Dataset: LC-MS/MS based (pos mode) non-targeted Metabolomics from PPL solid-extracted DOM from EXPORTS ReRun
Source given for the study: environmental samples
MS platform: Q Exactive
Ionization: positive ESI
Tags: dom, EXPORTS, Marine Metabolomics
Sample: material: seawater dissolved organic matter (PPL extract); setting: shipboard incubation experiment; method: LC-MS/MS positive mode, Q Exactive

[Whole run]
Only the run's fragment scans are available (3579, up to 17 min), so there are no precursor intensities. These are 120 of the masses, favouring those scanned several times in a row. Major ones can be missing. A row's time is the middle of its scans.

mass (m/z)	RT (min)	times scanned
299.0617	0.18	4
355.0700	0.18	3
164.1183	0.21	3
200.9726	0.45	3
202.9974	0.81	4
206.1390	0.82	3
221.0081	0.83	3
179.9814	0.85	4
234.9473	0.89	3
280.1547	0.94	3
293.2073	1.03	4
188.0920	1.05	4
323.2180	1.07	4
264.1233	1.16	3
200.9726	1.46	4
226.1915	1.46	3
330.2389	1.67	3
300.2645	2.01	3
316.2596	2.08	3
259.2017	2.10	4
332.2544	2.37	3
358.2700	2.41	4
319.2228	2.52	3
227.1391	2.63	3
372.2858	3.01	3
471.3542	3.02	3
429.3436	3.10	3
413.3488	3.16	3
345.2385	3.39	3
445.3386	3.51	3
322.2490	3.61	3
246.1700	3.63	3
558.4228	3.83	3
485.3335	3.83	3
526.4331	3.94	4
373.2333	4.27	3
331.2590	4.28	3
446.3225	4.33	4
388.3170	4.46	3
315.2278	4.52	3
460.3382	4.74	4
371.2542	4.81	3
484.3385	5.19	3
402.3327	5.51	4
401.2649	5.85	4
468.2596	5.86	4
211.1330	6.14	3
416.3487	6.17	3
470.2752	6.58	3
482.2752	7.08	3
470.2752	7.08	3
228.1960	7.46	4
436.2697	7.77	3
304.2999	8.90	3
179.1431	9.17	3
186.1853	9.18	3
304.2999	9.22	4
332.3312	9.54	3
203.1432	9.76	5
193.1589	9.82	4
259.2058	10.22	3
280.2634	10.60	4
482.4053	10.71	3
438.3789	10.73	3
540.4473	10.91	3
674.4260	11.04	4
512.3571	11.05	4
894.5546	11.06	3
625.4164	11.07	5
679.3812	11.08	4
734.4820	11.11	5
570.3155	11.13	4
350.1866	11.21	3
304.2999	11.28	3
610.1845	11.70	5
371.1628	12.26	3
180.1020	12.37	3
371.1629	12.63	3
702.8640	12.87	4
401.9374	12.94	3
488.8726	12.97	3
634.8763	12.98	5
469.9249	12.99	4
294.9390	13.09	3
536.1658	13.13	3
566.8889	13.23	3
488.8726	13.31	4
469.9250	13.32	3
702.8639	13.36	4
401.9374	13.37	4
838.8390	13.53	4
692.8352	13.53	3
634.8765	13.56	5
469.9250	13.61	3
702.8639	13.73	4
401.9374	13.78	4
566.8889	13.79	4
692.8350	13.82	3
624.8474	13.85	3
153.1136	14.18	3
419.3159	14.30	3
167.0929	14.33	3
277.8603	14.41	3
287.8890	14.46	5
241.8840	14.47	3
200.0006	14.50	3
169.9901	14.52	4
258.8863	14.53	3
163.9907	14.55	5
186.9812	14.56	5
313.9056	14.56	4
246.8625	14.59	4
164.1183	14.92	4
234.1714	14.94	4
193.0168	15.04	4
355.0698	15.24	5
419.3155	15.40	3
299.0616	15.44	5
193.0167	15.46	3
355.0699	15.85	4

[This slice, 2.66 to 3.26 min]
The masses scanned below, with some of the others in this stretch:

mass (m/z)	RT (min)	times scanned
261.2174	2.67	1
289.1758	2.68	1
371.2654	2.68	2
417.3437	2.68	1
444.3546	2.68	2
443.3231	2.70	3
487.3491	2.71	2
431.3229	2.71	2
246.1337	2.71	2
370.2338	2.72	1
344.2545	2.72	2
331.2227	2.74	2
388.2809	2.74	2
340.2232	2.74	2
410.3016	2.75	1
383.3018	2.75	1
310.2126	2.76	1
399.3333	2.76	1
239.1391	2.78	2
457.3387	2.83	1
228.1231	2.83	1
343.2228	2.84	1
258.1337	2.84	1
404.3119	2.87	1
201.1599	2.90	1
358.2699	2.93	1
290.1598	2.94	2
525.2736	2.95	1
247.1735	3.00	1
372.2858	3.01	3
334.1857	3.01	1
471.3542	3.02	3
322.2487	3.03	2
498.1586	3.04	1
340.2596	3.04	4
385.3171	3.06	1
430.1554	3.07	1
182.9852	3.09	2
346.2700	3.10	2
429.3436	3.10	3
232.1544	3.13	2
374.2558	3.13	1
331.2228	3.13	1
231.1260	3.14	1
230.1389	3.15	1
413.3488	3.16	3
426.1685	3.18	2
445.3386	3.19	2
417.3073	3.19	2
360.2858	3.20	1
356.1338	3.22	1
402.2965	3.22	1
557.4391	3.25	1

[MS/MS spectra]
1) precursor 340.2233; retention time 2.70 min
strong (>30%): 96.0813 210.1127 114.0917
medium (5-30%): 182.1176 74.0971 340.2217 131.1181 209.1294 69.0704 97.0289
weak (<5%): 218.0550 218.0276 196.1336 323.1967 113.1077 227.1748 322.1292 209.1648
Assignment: Composition C17H30N3O4+; not identified further.
Fragment ions:
69.0704 C5H9+
74.0971 C4H12N+
96.0813 C6H10N+
97.0289 C5H5O2+
114.0917 C6H12NO+
131.1181 C6H15N2O+
182.1176 C10H16NO2+ loss of C7H14N2O2
209.1294 C11H17N2O2+ loss of C6H13NO2
210.1127 C11H16NO3+ loss of C6H14N2O
340.2217 C17H30N3O4+ (precursor)

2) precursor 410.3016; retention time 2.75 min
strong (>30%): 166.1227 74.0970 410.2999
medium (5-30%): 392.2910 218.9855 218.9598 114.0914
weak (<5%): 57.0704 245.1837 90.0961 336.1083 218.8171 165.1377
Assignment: Composition C22H40N3O4+; not identified further.
Fragment ions:
57.0704 C4H9+
74.0970 C4H12N+
114.0914 C6H12NO+
166.1227 C10H16NO+
392.2910 C22H38N3O3+ loss of H2O
410.2999 C22H40N3O4+ (precursor)

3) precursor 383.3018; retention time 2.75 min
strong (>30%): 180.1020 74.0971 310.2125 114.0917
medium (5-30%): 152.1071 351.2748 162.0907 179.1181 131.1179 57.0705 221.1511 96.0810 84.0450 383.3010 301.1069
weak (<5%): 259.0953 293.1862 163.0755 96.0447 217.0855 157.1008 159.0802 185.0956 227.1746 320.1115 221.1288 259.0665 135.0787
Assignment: Small ions: 152.1071 C9H14NO+, 131.1179 C6H15N2O+, 114.0917 C6H12NO+, 96.0810 C6H10N+, 84.0450 C4H6NO+, 74.0971 C4H12N+, 57.0705 C4H9+. Formula candidates: C20H39N4O3+, score 0.40. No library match.

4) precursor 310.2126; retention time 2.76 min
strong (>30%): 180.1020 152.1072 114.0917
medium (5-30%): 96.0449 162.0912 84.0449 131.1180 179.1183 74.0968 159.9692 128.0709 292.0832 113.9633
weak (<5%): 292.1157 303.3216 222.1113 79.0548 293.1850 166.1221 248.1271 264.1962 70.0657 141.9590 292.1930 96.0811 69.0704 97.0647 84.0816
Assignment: Composition C16H28N3O3+; not identified further.
Fragment ions:
74.0968 C4H12N+
84.0449 C4H6NO+
96.0449 C5H6NO+
114.0917 C6H12NO+ loss of C10H16N2O2
128.0709 C6H10NO2+ loss of C10H18N2O
131.1180 C6H15N2O+ loss of C10H13NO2
152.1072 C9H14NO+ loss of C7H14N2O2
162.0912 C10H12NO+ loss of C6H16N2O2
179.1183 C10H15N2O+ loss of C6H13NO2
180.1020 C10H14NO2+ loss of C6H14N2O

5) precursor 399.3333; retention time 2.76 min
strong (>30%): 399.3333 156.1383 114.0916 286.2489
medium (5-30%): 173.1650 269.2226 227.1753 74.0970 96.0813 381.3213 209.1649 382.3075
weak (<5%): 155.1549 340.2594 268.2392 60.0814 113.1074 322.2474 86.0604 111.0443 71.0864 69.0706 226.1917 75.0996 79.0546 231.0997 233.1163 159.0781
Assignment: Ion C21H43N4O3+, likely [M+H]+ of C21H42N4O3; structure open.
Fragment ions:
60.0814 C3H10N+
74.0970 C4H12N+
86.0604 C4H8NO+
96.0813 C6H10N+
113.1074 C6H13N2+
114.0916 C6H12NO+
155.1549 C9H19N2+
156.1383 C9H18NO+
173.1650 C9H21N2O+
209.1649 C12H21N2O+ loss of C9H22N2O2
227.1753 C12H23N2O2+ loss of C9H20N2O
268.2392 C15H30N3O+ loss of C6H13NO2
269.2226 C15H29N2O2+ loss of C6H14N2O
286.2489 C15H32N3O2+ loss of C6H11NO
340.2594 C18H34N3O3+ loss of C3H9N
382.3075 C21H40N3O3+ loss of NH3
399.3333 C21H43N4O3+ (precursor)

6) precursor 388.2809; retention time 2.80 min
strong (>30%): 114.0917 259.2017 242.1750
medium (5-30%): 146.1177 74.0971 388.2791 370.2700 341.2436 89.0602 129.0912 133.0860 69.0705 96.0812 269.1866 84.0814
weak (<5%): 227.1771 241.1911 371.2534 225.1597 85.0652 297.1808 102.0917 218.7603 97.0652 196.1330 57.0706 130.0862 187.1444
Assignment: Ion C19H38N3O5+, likely [M+H]+ of C19H37N3O5; structure open.
Fragment ions:
69.0705 C5H9+
74.0971 C4H12N+
84.0814 C5H10N+
96.0812 C6H10N+
114.0917 C6H12NO+
129.0912 C7H13O2+
146.1177 C7H16NO2+
241.1911 C13H25N2O2+ loss of C6H13NO3
242.1750 C13H24NO3+ loss of C6H14N2O2
259.2017 C13H27N2O3+ loss of C6H11NO2
269.1866 C14H25N2O3+ loss of C5H13NO2
341.2436 C18H33N2O4+ loss of CH5NO
370.2700 C19H36N3O4+ loss of H2O
388.2791 C19H38N3O5+ (precursor)

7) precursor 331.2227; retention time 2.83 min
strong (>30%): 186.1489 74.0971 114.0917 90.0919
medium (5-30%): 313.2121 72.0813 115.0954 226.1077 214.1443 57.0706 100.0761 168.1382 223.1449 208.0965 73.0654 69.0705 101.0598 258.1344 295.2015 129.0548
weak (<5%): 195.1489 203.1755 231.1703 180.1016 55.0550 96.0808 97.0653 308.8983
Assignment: Ion C16H31N2O5+, likely [M+H]+ of C16H30N2O5; structure open.
Fragment ions:
57.0706 C4H9+
69.0705 C5H9+
72.0813 C4H10N+
73.0654 C4H9O+
74.0971 C4H12N+
90.0919 C4H12NO+
100.0761 C5H10NO+
101.0598 C5H9O2+
114.0917 C6H12NO+
129.0548 C6H9O3+
168.1382 C10H18NO+ loss of C6H13NO4
186.1489 C10H20NO2+ loss of C6H11NO3
195.1489 C11H19N2O+ loss of C5H12O4
203.1755 C10H23N2O2+ loss of C6H8O3
214.1443 C11H20NO3+ loss of C5H11NO2
258.1344 C12H20NO5+ loss of C4H11N
295.2015 C16H27N2O3+ loss of 2 H2O
313.2121 C16H29N2O4+ loss of H2O

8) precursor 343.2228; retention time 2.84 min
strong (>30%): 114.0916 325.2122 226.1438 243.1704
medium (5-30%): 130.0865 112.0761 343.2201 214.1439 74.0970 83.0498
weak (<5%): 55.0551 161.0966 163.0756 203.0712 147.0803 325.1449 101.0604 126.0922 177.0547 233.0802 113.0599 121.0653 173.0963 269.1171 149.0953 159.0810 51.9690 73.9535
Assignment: Ion C17H31N2O5+, likely [M+H]+ of C17H30N2O5; structure open.
Fragment ions:
55.0551 C4H7+
74.0970 C4H12N+
83.0498 C5H7O+
112.0761 C6H10NO+
114.0916 C6H12NO+
130.0865 C6H12NO2+
161.0966 C11H13O+
214.1439 C11H20NO3+ loss of C6H11NO2
226.1438 C12H20NO3+ loss of C5H11NO2
243.1704 C12H23N2O3+ loss of C5H8O2
325.2122 C17H29N2O4+ loss of H2O
343.2201 C17H31N2O5+ (precursor)

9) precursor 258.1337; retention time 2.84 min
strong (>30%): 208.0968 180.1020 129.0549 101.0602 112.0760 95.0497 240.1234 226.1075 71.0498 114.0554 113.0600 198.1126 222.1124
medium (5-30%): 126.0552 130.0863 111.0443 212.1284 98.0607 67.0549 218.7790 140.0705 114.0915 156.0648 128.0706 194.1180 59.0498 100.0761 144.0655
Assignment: Composition C12H20NO5+; not identified further.
Fragment ions:
59.0498 C3H7O+ loss of C9H13NO4
67.0549 C5H7+ loss of C7H13NO5
71.0498 C4H7O+ loss of C8H13NO4
95.0497 C6H7O+ loss of C6H13NO4
98.0607 C5H8NO+ loss of C7H12O4
100.0761 C5H10NO+ loss of C7H10O4
101.0602 C5H9O2+ loss of C7H11NO3
111.0443 C6H7O2+ loss of C6H13NO3
112.0760 C6H10NO+ loss of C6H10O4
113.0600 C6H9O2+ loss of C6H11NO3
114.0554 C5H8NO2+ loss of C7H12O3
114.0915 C6H12NO+ loss of C6H8O4
126.0552 C6H8NO2+ loss of C6H12O3
128.0706 C6H10NO2+ loss of C6H10O3
129.0549 C6H9O3+ loss of C6H11NO2
130.0863 C6H12NO2+ loss of C6H8O3
140.0705 C7H10NO2+ loss of C5H10O3
144.0655 C6H10NO3+ loss of C6H10O2
180.1020 C10H14NO2+ loss of C2H6O3
194.1180 C11H16NO2+ loss of CH2O2 + H2O
198.1126 C10H16NO3+ loss of C2H4O2
208.0968 C11H14NO3+
212.1284 C11H18NO3+ loss of CH2O2
222.1124 C12H16NO3+ loss of 2 H2O
226.1075 C11H16NO4+ loss of CH4O
240.1234 C12H18NO4+ loss of H2O

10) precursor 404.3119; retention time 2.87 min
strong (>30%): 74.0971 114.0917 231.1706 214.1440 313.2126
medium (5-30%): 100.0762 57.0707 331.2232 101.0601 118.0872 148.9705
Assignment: Formula candidates: C20H42N3O5+, score 0.83. The first would be C20H41N3O5 as [M+H]+. If C20H42N3O5+: fragment formulas: 331.2232 C16H31N2O5+, 231.1706 C11H23N2O3+, 214.1440 C11H20NO3+, 118.0872 C5H12NO2+, 114.0917 C6H12NO+, 101.0601 C5H9O2+, 100.0762 C5H10NO+, 74.0971 C4H12N+, 57.0707 C4H9+. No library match.

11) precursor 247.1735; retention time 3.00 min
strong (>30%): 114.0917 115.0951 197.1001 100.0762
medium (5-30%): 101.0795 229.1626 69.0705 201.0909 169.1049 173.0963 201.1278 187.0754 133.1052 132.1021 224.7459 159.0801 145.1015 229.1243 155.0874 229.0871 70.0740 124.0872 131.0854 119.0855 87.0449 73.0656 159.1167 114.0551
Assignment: Ion formula probably C12H24NO4+. What was isolated is the M+1 isotope of that ion.

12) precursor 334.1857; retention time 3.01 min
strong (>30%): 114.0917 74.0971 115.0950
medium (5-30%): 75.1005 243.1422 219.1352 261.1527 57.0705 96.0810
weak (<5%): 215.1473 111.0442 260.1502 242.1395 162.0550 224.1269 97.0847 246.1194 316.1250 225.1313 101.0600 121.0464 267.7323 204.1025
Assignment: Small ions: 114.0917 C6H12NO+, 96.0810 C6H10N+, 74.0971 C4H12N+, 57.0705 C4H9+. No formula scored well. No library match.

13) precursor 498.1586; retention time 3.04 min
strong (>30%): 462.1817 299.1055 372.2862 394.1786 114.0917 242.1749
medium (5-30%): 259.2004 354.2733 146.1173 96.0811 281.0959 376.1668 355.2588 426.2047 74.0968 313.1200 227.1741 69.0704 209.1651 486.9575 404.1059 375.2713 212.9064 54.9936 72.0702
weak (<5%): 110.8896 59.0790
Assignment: Small ions: 114.0917 C6H12NO+, 96.0811 C6H10N+, 74.0968 C4H12N+, 69.0704 C5H9+. No formula scored well. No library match.

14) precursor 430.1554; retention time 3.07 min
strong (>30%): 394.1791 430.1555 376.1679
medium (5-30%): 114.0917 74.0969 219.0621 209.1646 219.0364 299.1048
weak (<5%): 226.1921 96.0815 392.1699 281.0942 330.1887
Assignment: Mass differences fit HCl to 394.1791. Small ions: 114.0917 C6H12NO+, 74.0969 C4H12N+. No formula scored well. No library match.

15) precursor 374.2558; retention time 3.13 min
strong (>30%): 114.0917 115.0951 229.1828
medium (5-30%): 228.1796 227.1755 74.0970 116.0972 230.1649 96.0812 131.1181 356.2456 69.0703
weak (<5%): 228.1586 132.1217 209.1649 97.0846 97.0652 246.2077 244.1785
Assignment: Small ions: 131.1181 C6H15N2O+, 114.0917 C6H12NO+, 96.0812 C6H10N+, 74.0970 C4H12N+, 69.0703 C5H9+. No formula scored well. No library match.

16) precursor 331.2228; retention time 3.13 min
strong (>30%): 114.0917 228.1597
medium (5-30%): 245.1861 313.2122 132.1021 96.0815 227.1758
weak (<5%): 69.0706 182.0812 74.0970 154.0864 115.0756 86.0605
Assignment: Ion C16H31N2O5+, likely [M+H]+ of C16H30N2O5; structure open.
Fragment ions:
69.0706 C5H9+
96.0815 C6H10N+
114.0917 C6H12NO+
132.1021 C6H14NO2+ loss of C10H17NO3
227.1758 C12H23N2O2+ loss of C4H8O3
228.1597 C12H22NO3+ loss of C4H9NO2
245.1861 C12H25N2O3+ loss of C4H6O2
313.2122 C16H29N2O4+ loss of H2O

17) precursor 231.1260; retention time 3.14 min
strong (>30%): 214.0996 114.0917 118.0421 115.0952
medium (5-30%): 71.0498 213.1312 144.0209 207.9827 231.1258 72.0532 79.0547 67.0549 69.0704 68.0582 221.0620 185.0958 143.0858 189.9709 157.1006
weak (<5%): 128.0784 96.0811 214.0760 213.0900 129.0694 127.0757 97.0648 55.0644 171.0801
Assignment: Mass differences fit NH3 to 214.0996. Small ions: 114.0917 C6H12NO+, 79.0547 C6H7+, 69.0704 C5H9+. Formula candidates: C11H20ClN2O+, score 0.13; C10H20N2O2P+, score 0.10. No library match.

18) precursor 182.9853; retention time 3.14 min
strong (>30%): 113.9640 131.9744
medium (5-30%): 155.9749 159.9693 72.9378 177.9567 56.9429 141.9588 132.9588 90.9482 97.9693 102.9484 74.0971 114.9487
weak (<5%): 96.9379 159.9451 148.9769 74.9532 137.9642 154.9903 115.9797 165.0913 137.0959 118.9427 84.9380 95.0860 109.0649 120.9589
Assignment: Likely inorganic or metal-containing ion.

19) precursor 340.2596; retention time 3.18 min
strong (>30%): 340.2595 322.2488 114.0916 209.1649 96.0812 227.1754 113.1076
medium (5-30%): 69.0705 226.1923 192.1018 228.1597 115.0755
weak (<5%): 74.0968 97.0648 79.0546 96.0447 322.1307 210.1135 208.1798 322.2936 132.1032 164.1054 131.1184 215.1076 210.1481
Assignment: Composition C18H34N3O3+; not identified further. Likely class: Lactams.
Fragment ions:
69.0705 C5H9+
74.0968 C4H12N+
96.0812 C6H10N+
97.0648 C6H9O+
113.1076 C6H13N2+
114.0916 C6H12NO+
115.0755 C6H11O2+
209.1649 C12H21N2O+ loss of C6H13NO2
226.1923 C12H24N3O+ loss of C6H10O2
227.1754 C12H23N2O2+ loss of C6H11NO
228.1597 C12H22NO3+ loss of C6H12N2
322.2488 C18H32N3O2+ loss of H2O
340.2595 C18H34N3O3+ (precursor)

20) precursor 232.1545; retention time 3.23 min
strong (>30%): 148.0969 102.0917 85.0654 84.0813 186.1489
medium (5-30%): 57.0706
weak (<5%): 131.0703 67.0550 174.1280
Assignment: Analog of Thr-C5:0 (CCCCC(=O)NC(C(=O)O)C(C)O); mass difference +28.0313, +C2H4. Formula C11H21NO4, [M+H]+. The link is tentative.
Fragment ions:
57.0706 C4H9+ loss of C7H13NO4
84.0813 C5H10N+ loss of C6H12O4
85.0654 C5H9O+ loss of C6H13NO3
102.0917 C5H12NO+ loss of C6H10O3
148.0969 C6H14NO3+ loss of C5H8O

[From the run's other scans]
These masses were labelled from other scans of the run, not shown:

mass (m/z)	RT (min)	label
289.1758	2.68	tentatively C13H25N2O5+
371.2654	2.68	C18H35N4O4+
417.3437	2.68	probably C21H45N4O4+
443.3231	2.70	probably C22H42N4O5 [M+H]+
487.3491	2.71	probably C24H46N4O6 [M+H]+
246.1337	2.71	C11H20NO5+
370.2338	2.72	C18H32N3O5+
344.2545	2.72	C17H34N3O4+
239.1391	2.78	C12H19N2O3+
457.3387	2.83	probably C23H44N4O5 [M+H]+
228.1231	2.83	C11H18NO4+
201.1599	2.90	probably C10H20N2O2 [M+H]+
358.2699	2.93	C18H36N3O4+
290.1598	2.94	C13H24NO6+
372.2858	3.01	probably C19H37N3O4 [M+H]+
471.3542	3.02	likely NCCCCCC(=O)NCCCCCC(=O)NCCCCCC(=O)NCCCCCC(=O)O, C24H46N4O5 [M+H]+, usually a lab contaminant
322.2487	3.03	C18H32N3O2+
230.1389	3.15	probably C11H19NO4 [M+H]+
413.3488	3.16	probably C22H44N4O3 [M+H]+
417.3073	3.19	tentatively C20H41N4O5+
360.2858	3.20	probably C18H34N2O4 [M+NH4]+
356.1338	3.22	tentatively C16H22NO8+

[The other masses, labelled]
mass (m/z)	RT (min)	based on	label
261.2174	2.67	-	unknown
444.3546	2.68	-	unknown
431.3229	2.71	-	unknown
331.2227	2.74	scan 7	probably C16H30N2O5 [M+H]+
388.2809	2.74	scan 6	probably C19H37N3O5 [M+H]+
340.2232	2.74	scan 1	C17H30N3O4+
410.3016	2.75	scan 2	C22H40N3O4+
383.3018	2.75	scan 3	unknown
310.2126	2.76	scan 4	C16H28N3O3+
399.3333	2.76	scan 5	probably C21H42N4O3 [M+H]+
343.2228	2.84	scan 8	probably C17H30N2O5 [M+H]+
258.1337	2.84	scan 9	C12H20NO5+
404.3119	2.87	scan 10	unknown
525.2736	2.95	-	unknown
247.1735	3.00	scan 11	perhaps an isotope peak of C12H24NO4+
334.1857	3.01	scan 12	unknown
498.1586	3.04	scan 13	unknown
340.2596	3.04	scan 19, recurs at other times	C18H34N3O3+ (perhaps background, or a peak's tail)
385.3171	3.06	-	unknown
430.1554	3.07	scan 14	unknown
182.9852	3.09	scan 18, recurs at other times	probably an inorganic or metal-containing ion (perhaps background, or a peak's tail)
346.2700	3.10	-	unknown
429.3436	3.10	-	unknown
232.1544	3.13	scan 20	probably C11H21NO4 [M+H]+
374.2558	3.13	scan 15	unknown
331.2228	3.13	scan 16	probably C16H30N2O5 [M+H]+
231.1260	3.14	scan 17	unknown
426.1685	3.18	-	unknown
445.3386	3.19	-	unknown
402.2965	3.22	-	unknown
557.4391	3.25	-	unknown